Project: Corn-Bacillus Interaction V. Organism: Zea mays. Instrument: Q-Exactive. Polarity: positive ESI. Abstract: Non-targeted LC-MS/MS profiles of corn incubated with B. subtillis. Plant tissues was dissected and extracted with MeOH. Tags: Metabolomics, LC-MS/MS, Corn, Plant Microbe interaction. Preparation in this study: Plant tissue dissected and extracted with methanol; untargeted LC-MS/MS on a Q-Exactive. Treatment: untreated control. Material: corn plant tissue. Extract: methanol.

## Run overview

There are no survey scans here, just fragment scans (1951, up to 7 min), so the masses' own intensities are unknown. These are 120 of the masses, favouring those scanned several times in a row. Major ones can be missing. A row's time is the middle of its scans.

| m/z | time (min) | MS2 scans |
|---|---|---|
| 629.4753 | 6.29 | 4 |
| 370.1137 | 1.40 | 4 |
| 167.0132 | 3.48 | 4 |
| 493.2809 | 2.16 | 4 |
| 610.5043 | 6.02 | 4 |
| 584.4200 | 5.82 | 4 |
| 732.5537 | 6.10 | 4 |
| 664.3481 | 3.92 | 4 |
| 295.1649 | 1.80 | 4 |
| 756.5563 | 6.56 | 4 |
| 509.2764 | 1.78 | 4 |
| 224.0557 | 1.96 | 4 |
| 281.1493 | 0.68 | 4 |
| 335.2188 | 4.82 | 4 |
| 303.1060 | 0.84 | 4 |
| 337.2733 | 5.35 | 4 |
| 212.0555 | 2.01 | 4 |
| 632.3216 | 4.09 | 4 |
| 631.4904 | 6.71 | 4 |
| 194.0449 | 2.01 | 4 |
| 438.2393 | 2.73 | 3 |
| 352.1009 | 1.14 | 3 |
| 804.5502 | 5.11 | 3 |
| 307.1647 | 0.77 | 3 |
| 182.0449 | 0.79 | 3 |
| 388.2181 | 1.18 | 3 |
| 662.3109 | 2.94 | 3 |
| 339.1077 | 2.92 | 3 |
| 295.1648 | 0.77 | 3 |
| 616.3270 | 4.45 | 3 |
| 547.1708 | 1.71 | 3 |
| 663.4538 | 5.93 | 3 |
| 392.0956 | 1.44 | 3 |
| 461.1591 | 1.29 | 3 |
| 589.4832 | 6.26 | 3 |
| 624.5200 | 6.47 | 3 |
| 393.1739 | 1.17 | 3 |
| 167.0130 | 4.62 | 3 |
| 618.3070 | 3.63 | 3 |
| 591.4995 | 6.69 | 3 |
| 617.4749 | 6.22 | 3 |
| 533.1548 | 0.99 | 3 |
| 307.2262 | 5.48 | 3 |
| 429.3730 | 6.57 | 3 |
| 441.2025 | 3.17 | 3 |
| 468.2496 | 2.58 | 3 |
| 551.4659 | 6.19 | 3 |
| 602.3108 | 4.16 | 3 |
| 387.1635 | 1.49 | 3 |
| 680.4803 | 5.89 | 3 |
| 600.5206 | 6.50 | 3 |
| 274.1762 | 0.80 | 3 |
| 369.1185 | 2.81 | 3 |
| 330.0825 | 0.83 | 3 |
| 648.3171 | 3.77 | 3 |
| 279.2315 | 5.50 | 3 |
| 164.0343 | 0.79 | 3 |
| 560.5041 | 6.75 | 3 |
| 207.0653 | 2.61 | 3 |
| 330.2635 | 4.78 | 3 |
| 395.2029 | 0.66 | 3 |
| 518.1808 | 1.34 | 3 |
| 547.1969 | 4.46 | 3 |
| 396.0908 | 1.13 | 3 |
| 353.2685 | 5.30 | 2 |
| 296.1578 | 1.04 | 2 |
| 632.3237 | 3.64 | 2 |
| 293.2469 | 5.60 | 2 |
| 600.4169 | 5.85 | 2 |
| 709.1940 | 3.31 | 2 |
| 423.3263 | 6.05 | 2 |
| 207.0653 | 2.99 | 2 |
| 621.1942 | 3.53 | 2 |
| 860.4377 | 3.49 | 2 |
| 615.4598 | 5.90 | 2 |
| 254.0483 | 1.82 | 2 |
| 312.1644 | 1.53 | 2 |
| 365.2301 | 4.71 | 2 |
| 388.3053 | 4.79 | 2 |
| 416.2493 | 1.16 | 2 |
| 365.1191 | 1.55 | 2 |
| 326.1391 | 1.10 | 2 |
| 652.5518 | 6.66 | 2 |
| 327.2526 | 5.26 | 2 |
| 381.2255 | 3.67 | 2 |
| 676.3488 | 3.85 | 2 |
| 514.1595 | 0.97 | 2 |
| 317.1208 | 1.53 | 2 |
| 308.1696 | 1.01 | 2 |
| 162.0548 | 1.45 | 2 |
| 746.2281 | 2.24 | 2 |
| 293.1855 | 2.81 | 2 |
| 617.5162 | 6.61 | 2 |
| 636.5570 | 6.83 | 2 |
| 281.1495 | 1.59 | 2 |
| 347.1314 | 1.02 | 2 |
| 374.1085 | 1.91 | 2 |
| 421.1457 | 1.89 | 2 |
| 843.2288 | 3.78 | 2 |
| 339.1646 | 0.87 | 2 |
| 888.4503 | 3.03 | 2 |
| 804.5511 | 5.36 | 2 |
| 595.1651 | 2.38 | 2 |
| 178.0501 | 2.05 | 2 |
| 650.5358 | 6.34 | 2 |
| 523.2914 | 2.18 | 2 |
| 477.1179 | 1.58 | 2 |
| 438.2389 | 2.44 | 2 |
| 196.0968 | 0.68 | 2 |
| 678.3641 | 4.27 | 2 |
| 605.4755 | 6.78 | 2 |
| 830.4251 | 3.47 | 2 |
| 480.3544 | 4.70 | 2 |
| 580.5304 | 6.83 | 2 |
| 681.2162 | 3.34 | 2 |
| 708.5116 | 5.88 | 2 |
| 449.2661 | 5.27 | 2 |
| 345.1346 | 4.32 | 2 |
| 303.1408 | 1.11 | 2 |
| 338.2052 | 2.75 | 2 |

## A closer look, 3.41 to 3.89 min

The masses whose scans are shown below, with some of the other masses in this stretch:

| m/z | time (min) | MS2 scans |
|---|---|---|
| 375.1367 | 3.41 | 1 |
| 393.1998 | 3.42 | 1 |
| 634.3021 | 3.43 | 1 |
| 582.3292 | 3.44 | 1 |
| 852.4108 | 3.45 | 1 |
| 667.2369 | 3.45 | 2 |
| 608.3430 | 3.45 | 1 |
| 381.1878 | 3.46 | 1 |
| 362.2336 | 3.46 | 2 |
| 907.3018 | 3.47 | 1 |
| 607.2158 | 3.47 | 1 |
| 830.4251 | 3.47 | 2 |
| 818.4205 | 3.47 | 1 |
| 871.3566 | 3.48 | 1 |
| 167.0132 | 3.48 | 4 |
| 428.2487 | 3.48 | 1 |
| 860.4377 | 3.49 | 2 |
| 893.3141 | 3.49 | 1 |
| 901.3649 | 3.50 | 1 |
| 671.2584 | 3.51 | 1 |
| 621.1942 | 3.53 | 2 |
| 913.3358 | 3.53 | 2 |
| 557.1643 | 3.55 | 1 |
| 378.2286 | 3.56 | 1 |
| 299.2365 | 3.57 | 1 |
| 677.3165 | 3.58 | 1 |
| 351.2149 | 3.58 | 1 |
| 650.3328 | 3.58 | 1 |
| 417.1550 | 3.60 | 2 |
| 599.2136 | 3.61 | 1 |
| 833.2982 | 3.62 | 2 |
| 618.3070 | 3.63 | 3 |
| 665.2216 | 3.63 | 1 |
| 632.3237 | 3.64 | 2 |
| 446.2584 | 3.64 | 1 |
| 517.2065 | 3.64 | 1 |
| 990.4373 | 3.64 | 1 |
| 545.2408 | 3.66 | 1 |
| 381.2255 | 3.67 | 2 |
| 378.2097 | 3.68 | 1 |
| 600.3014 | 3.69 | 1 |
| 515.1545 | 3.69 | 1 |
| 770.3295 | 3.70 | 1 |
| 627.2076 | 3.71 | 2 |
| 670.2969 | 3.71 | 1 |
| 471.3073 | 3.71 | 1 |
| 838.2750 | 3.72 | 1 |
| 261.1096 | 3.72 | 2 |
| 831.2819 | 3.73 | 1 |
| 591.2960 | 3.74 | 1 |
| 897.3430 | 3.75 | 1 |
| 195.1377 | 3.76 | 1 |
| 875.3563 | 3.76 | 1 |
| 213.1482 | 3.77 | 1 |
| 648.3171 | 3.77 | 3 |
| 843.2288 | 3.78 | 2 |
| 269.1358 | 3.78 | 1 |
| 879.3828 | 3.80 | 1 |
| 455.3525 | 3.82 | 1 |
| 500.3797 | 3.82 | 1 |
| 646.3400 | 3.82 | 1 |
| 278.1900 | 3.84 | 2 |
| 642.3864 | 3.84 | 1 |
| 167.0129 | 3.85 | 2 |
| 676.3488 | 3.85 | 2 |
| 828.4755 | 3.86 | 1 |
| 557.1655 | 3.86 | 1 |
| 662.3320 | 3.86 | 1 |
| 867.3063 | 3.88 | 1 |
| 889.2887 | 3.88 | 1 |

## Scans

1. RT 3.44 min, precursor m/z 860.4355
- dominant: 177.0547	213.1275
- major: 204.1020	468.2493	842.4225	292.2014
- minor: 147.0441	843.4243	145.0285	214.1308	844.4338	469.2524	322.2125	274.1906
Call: Precursor loses H2O to 842.4225. No confident formula. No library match.

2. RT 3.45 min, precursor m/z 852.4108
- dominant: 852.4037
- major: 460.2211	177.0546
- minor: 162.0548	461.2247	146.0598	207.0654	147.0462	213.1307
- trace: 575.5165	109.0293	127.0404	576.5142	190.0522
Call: Small ions: 109.0293 C6H5O2+. No confident formula. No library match.

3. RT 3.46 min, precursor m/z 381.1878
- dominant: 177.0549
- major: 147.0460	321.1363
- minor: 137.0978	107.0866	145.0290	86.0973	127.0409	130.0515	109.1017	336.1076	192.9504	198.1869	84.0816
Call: Small ions: 109.1017 C8H13+, 86.0973 C5H12N+, 84.0816 C5H10N+. No confident formula. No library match.

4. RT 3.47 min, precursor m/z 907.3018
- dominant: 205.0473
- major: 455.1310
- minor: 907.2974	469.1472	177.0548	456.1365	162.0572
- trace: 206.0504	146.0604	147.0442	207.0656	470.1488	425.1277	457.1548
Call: Ion formula probably C44H52NaO19+.
Peak assignments: 907.2974 = C44H52NaO19+ precursor; 207.0656 = C11H11O4+; 205.0473 = C9H10NaO4+; 177.0548 = C10H9O3+; 147.0442 = C9H7O2+

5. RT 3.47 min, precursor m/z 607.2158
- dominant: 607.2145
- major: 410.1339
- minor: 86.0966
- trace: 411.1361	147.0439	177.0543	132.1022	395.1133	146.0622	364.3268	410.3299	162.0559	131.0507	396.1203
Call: Small ions: 132.1022 C6H14NO2+, 86.0966 C5H12N+. Often a marker: 86.0966 (leucine or isoleucine immonium); isomers are possible. No confident formula. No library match.

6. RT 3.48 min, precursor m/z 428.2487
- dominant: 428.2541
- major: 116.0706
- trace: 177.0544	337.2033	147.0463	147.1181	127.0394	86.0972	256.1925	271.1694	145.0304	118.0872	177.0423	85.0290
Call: Small ions: 127.0394 C6H7O3+, 116.0706 C5H10NO2+, 86.0972 C5H12N+. No confident formula. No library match.

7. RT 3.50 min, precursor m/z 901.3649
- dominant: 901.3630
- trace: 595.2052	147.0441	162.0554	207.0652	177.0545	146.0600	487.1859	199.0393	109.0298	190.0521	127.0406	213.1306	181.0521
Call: Ion formula probably C48H54N4NaO12+. Another ion of the same compound would help confirm this.
Peak assignments: 901.3630 = C48H54N4NaO12+ precursor; 199.0393 = C12H7O3+; 181.0521 = C12H7NO+•; 177.0545 = C10H9O3+; 162.0554 = C9H8NO2+; 147.0441 = C9H7O2+; 146.0600 = C9H8NO+

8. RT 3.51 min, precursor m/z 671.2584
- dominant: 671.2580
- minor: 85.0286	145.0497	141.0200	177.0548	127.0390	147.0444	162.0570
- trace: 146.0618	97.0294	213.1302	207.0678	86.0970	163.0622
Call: Likely formula C35H40N2O10 ([M+Na]+, ion C35H40N2NaO10+). Another ion of the same compound would help confirm this.
Peak assignments: 671.2580 = C35H40N2NaO10+ precursor; 207.0678 = C14H9NO+•; 177.0548 = C10H9O3+; 147.0444 = C9H7O2+; 145.0497 = C6H9O4+; 127.0390 = C6H7O3+; 97.0294 = C5H5O2+; 86.0970 = C5H12N+; 85.0286 = C4H5O2+

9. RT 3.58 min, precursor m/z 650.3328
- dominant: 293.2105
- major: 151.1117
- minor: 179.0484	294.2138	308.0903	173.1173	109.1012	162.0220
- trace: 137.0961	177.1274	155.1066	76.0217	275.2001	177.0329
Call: Ion formula probably C29H52N3O11S+. Another ion of the same compound would help confirm this.
Peak assignments: 293.2105 = C18H29O3+; 275.2001 = C18H27O2+; 177.1274 = C12H17O+; 173.1173 = C9H17O3+; 162.0220 = C5H8NO3S+; 155.1066 = C9H15O2+; 151.1117 = C10H15O+; 137.0961 = C9H13O+; 109.1012 = C8H13+; 76.0217 = C2H6NS+

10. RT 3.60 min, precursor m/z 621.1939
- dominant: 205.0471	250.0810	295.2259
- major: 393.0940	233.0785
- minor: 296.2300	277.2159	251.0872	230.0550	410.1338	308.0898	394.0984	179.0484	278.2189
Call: Likely formula C31H34O12 ([M+Na]+, ion C31H34NaO12+). This scan alone may not settle the call.
Peak assignments: 393.0940 = C20H18NaO7+; 308.0898 = C15H16O7+•; 250.0810 = C11H15NaO5+•; 233.0785 = C11H14NaO4+; 230.0550 = C11H11NaO4+•; 205.0471 = C9H10NaO4+; 179.0484 = C13H7O+
Candidates for C31H34O12 [M+Na]+, with the chance of each: COc1cc(C(O)C(CO)Oc2c(OC)cc(C3Oc4c(O)cc(C=CC=O)cc4C3CO)cc2OC)cc(OC)c1O (in silico) (11%); COc1cc(C(O)C(CO)Oc2c(OC)cc(C3Oc4c(OC)cc(C=CC(=O)O)cc4C3CO)cc2OC)ccc1O (in silico) (3%); something else (86%)

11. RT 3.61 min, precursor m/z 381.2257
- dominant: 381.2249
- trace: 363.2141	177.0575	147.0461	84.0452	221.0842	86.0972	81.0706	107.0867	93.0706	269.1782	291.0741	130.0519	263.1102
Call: Precursor loses H2O to 363.2141. Small ions: 93.0706 C7H9+, 86.0972 C5H12N+, 84.0452 C4H6NO+, 81.0706 C6H9+. Often a marker: 86.0972 (leucine or isoleucine immonium), 84.0452 (glutamate or glutamine fragment); isomers are possible. No confident formula. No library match.

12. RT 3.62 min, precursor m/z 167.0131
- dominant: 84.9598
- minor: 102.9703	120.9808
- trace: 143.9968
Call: Likely inorganic or metal-containing ion.

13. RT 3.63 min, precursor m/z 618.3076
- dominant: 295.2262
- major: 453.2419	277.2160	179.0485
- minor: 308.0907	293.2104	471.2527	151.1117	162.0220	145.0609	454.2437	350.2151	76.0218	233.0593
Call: Ion formula probably C28H48N3O10S+. This scan alone may not settle the call.
Peak assignments: 471.2527 = C23H39N2O6S+; 350.2151 = C20H32NO2S+; 295.2262 = C18H31O3+; 293.2104 = C18H29O3+; 277.2160 = C18H29O2+; 162.0220 = C5H8NO3S+; 151.1117 = C10H15O+; 145.0609 = C5H9N2O3+; 76.0218 = C2H6NS+

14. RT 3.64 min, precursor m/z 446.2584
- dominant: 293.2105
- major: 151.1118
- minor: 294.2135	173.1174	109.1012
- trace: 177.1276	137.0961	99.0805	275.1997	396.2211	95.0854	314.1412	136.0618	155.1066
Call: Small ions: 109.1012 C8H13+, 95.0854 C7H11+. No confident formula. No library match.

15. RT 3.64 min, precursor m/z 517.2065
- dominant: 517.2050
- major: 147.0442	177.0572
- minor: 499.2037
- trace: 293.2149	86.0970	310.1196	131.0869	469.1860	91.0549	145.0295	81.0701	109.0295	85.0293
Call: Small ions: 91.0549 C7H7+, 86.0970 C5H12N+, 85.0293 C4H5O2+, 81.0701 C6H9+. No confident formula. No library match.

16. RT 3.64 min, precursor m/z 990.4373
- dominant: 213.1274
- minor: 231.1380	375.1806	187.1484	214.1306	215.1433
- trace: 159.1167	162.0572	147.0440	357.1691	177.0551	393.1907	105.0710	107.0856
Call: Small ions: 159.1167 C12H15+, 107.0856 C8H11+. No confident formula. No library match.

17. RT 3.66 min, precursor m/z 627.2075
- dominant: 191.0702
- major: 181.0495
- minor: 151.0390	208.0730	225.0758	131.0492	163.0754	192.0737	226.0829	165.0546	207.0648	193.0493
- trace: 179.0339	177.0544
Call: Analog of HDPP-syringaresinol (COc1cc(C(=O)C(CO)Oc2c(OC)cc(C3OCC4C(c5cc(OC)c(O)c(OC)c5)OCC34)cc2OC)cc(OC)c1O); mass difference -16.0313, -CH4. Formula C32H34O13, [M+H]+. The scaffold is a hypothesis.
Peak assignments: 226.0829 = C11H14O5+•; 225.0758 = C11H13O5+; 208.0730 = C11H12O4+•; 207.0648 = C11H11O4+; 193.0493 = C10H9O4+; 191.0702 = C11H11O3+; 181.0495 = C9H9O4+; 179.0339 = C9H7O4+; 177.0544 = C10H9O3+; 165.0546 = C9H9O3+; 163.0754 = C10H11O2+; 151.0390 = C8H7O3+; 131.0492 = C9H7O+

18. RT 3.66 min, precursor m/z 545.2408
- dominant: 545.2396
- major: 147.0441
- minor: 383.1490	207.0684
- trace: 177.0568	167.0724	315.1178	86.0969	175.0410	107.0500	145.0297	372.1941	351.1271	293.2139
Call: Formula candidates: C33H34N2NaO4+ 0.51. The first would be C33H34N2O4 as [M+Na]+. If C33H34N2NaO4+: fragments: 315.1178 C25H15+, 147.0441 C9H7O2+, 107.0500 C7H7O+, 86.0969 C5H12N+. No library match.

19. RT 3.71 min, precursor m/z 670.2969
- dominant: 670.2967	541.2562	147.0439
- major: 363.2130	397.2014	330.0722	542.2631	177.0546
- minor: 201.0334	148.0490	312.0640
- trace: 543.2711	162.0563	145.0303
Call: Precursor loses C5H7NO3 to 541.2562. No confident formula. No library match.

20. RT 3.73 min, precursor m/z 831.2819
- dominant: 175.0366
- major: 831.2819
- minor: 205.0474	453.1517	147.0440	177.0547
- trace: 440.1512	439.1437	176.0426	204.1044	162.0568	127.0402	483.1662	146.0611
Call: Ion formula probably C42H48NaO16+. This spectrum alone may not be enough to confirm it.
Peak assignments: 831.2819 = C42H48NaO16+ precursor; 205.0474 = C9H10NaO4+; 177.0547 = C10H9O3+; 175.0366 = C8H8NaO3+; 147.0440 = C9H7O2+
Candidates for C42H48O16 [M+Na]+, with the chance of each: COc1cc(C(O)C(CO)Oc2c(OC)cc(C(O)C(CO)Oc3c(OC)cc(C4Oc5c(OC)cc(C=CC=O)cc5C4CO)cc3OC)cc2OC)ccc1O (13%); COc1cc(C(O)C(CO)Oc2c(OC)cc(C3Oc4c(OC)cc(C=CC=O)cc4C3CO)cc2OC)ccc1OC(CO)C(O)c1cc(OC)c(O)c(OC)c1 (in silico) (4%); something else (83%)

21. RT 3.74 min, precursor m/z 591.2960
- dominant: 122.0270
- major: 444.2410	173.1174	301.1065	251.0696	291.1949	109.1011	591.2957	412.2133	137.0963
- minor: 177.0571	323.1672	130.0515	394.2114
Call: Small ions: 109.1011 C8H13+. No confident formula. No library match.

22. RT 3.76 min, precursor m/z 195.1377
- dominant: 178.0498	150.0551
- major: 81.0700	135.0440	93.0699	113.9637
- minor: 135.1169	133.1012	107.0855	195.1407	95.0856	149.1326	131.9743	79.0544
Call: Likely formula C12H18O2 ([M+H]+, ion C12H19O2+).
Peak assignments: 149.1326 = C11H17+ (loss of CH2O2); 135.1169 = C10H15+ (loss of C2H4O2); 133.1012 = C10H13+ (loss of C2H6O2); 107.0855 = C8H11+ (loss of C4H8O2); 95.0856 = C7H11+; 93.0699 = C7H9+; 81.0700 = C6H9+; 79.0544 = C6H7+
Candidates for C12H18O2 [M+H]+, with the chance of each: C=C(C)C1CC=C(C)C(OC(C)=O)C1 (8%); 5,9-dimethyldeca-2,4,8-trienoic acid, CC(C)=CCCC(C)=CC=CC(=O)O (4%); something else (88%)

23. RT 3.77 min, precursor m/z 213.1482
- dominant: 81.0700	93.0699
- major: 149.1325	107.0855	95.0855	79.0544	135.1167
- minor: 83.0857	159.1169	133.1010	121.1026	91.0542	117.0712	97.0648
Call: Ion formula C12H21O3+; adduct and structure open.
Peak assignments: 159.1169 = C12H15+ (loss of 3 H2O); 149.1325 = C11H17+ (loss of CH2O2 + H2O); 135.1167 = C10H15+ (loss of C2H6O3); 133.1010 = C10H13+; 107.0855 = C8H11+; 97.0648 = C6H9O+; 95.0855 = C7H11+; 93.0699 = C7H9+; 91.0542 = C7H7+; 83.0857 = C6H11+; 81.0700 = C6H9+; 79.0544 = C6H7+

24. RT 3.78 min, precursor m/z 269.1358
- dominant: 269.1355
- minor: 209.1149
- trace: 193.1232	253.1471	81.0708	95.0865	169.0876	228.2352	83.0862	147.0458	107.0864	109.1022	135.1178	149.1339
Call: Likely formula C12H22O5 ([M+Na]+, ion C12H22NaO5+).
Peak assignments: 269.1355 = C12H22NaO5+ precursor; 209.1149 = C10H18NaO3+ (loss of C2H4O2); 193.1232 = C12H17O2+; 135.1178 = C10H15+; 107.0864 = C8H11+; 95.0865 = C7H11+; 83.0862 = C6H11+; 81.0708 = C6H9+

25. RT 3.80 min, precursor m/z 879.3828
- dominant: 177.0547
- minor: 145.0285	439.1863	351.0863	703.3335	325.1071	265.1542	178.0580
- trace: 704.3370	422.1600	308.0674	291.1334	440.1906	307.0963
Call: Likely formula C48H54N4O12 ([M+H]+, ion C48H55N4O12+).
Peak assignments: 703.3335 = C38H47N4O9+; 439.1863 = C24H27N2O6+; 422.1600 = C24H24NO6+; 308.0674 = C16H10N3O4+; 291.1334 = C15H19N2O4+; 265.1542 = C14H21N2O3+; 177.0547 = C10H9O3+; 145.0285 = C9H5O2+

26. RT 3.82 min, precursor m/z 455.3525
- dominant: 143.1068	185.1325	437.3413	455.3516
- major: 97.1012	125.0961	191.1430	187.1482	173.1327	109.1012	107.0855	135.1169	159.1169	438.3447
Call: Ion formula C30H47O3+; adduct and structure open.
Peak assignments: 455.3516 = C30H47O3+ precursor; 437.3413 = C30H45O2+ (loss of H2O); 191.1430 = C13H19O+; 187.1482 = C14H19+; 185.1325 = C14H17+; 173.1327 = C13H17+; 159.1169 = C12H15+; 143.1068 = C8H15O2+; 135.1169 = C10H15+; 125.0961 = C8H13O+; 109.1012 = C8H13+; 107.0855 = C8H11+; 97.1012 = C7H13+

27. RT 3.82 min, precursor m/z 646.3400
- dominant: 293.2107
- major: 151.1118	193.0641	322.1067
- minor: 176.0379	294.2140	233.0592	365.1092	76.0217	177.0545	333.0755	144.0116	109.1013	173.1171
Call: Small ions: 109.1013 C8H13+. No confident formula. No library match.

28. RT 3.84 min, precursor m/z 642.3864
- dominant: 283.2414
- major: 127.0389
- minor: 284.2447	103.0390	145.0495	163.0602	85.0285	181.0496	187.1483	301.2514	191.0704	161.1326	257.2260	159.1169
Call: Likely formula C33H52O11 ([M+NH4]+, ion C33H56NO11+). Likely class: Steroids and steroid derivatives.
Peak assignments: 301.2514 = C21H33O+; 283.2414 = C21H31+; 257.2260 = C19H29+; 191.0704 = C11H11O3+; 187.1483 = C14H19+; 181.0496 = C9H9O4+; 163.0602 = C6H11O5+; 161.1326 = C12H17+; 159.1169 = C12H15+; 145.0495 = C6H9O4+; 127.0389 = C6H7O3+; 103.0390 = C4H7O3+; 85.0285 = C4H5O2+

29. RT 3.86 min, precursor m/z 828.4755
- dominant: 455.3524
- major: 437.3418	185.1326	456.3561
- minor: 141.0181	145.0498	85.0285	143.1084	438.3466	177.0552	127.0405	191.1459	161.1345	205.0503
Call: Likely formula C42H66O15 ([M+NH4]+, ion C42H70NO15+).
Peak assignments: 455.3524 = C30H47O3+; 437.3418 = C30H45O2+; 205.0503 = C11H9O4+; 185.1326 = C14H17+; 177.0552 = C10H9O3+; 145.0498 = C6H9O4+; 141.0181 = C6H5O4+; 85.0285 = C4H5O2+

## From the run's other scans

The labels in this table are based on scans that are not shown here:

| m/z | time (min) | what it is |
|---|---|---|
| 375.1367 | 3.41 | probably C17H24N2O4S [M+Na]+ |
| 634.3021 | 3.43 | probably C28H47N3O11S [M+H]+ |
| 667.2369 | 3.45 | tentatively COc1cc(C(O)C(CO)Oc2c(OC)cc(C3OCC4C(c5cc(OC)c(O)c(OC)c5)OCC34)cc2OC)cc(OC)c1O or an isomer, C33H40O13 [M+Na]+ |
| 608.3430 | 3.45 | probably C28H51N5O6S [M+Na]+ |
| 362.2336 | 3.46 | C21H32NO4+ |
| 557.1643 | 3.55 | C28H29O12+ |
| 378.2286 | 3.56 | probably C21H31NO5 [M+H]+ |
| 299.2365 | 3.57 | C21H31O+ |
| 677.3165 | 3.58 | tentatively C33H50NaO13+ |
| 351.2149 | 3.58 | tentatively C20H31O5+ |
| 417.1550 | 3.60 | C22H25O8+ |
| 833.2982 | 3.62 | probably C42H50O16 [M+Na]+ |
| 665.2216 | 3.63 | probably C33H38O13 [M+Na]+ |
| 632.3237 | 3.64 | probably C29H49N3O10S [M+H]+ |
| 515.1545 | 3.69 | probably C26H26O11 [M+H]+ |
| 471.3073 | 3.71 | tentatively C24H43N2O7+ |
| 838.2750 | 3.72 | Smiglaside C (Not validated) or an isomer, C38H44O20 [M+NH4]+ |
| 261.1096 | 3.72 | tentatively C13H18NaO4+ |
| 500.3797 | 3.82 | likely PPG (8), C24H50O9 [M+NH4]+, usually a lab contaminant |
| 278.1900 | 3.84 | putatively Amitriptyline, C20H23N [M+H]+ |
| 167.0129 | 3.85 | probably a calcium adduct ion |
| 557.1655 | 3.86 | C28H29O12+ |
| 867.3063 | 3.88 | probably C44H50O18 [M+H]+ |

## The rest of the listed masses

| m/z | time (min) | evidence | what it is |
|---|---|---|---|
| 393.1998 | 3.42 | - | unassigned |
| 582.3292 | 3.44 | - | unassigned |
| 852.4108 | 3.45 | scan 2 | unassigned |
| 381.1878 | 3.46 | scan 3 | unassigned |
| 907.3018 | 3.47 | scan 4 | tentatively C44H52NaO19+ |
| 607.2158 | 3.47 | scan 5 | unassigned |
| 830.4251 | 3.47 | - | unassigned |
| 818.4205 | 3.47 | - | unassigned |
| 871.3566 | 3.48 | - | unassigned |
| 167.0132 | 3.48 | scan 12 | probably an inorganic or metal-containing ion |
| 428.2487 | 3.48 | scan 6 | unassigned |
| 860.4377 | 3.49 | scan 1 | unassigned |
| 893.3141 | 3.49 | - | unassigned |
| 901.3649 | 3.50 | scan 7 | tentatively C48H54N4NaO12+ |
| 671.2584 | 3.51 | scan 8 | probably C35H40N2O10 [M+Na]+ |
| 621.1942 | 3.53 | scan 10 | probably C31H34O12 [M+Na]+ |
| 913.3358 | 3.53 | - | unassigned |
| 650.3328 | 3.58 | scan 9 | tentatively C29H52N3O11S+ |
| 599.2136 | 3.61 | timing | probably [M+H]+ of the molecule that gives 621.1942 (C31H34O12) |
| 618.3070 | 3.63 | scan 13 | tentatively C28H48N3O10S+ |
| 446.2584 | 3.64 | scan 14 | unassigned |
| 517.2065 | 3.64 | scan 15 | unassigned |
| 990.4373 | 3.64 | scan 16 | unassigned |
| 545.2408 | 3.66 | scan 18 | unassigned |
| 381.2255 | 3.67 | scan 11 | unassigned |
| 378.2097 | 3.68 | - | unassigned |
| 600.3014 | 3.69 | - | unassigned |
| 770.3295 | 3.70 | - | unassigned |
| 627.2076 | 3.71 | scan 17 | probably C32H34O13 [M+H]+ |
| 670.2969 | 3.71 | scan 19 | unassigned |
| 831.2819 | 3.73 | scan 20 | tentatively C42H48NaO16+ |
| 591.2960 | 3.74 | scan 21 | unassigned |
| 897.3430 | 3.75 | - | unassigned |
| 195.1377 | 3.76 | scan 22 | probably C12H18O2 [M+H]+ |
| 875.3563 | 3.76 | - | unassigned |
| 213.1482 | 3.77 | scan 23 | C12H21O3+ |
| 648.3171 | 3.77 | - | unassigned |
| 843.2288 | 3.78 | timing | probably [M+Na]+ of the molecule that gives 838.2750 (Smiglaside C (Not validated) or an isomer) |
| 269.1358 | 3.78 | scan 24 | probably C12H22O5 [M+Na]+ |
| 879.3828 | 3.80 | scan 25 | probably C48H54N4O12 [M+H]+ |
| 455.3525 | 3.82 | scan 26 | C30H47O3+ |
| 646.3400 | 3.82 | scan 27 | unassigned |
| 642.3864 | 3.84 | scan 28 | probably C33H52O11 [M+NH4]+ |
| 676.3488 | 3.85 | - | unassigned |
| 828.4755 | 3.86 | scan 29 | probably C42H66O15 [M+NH4]+ |
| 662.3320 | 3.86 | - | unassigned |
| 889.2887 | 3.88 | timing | probably [M+Na]+ of the molecule that gives 867.3063 (C44H50O18) |

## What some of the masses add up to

- At 3.53 min, 2 masses probably come from one molecule, C31H34O12: 621.1942 [M+Na]+ and 599.2136 [M+H]+.
- At 3.72 min, 2 masses probably come from one molecule, Smiglaside C (Not validated) or an isomer (C38H44O20): 838.2750 [M+NH4]+ and 843.2288 [M+Na]+.
- At 3.88 min, 2 masses probably come from one molecule, C44H50O18: 867.3063 [M+H]+ and 889.2887 [M+Na]+.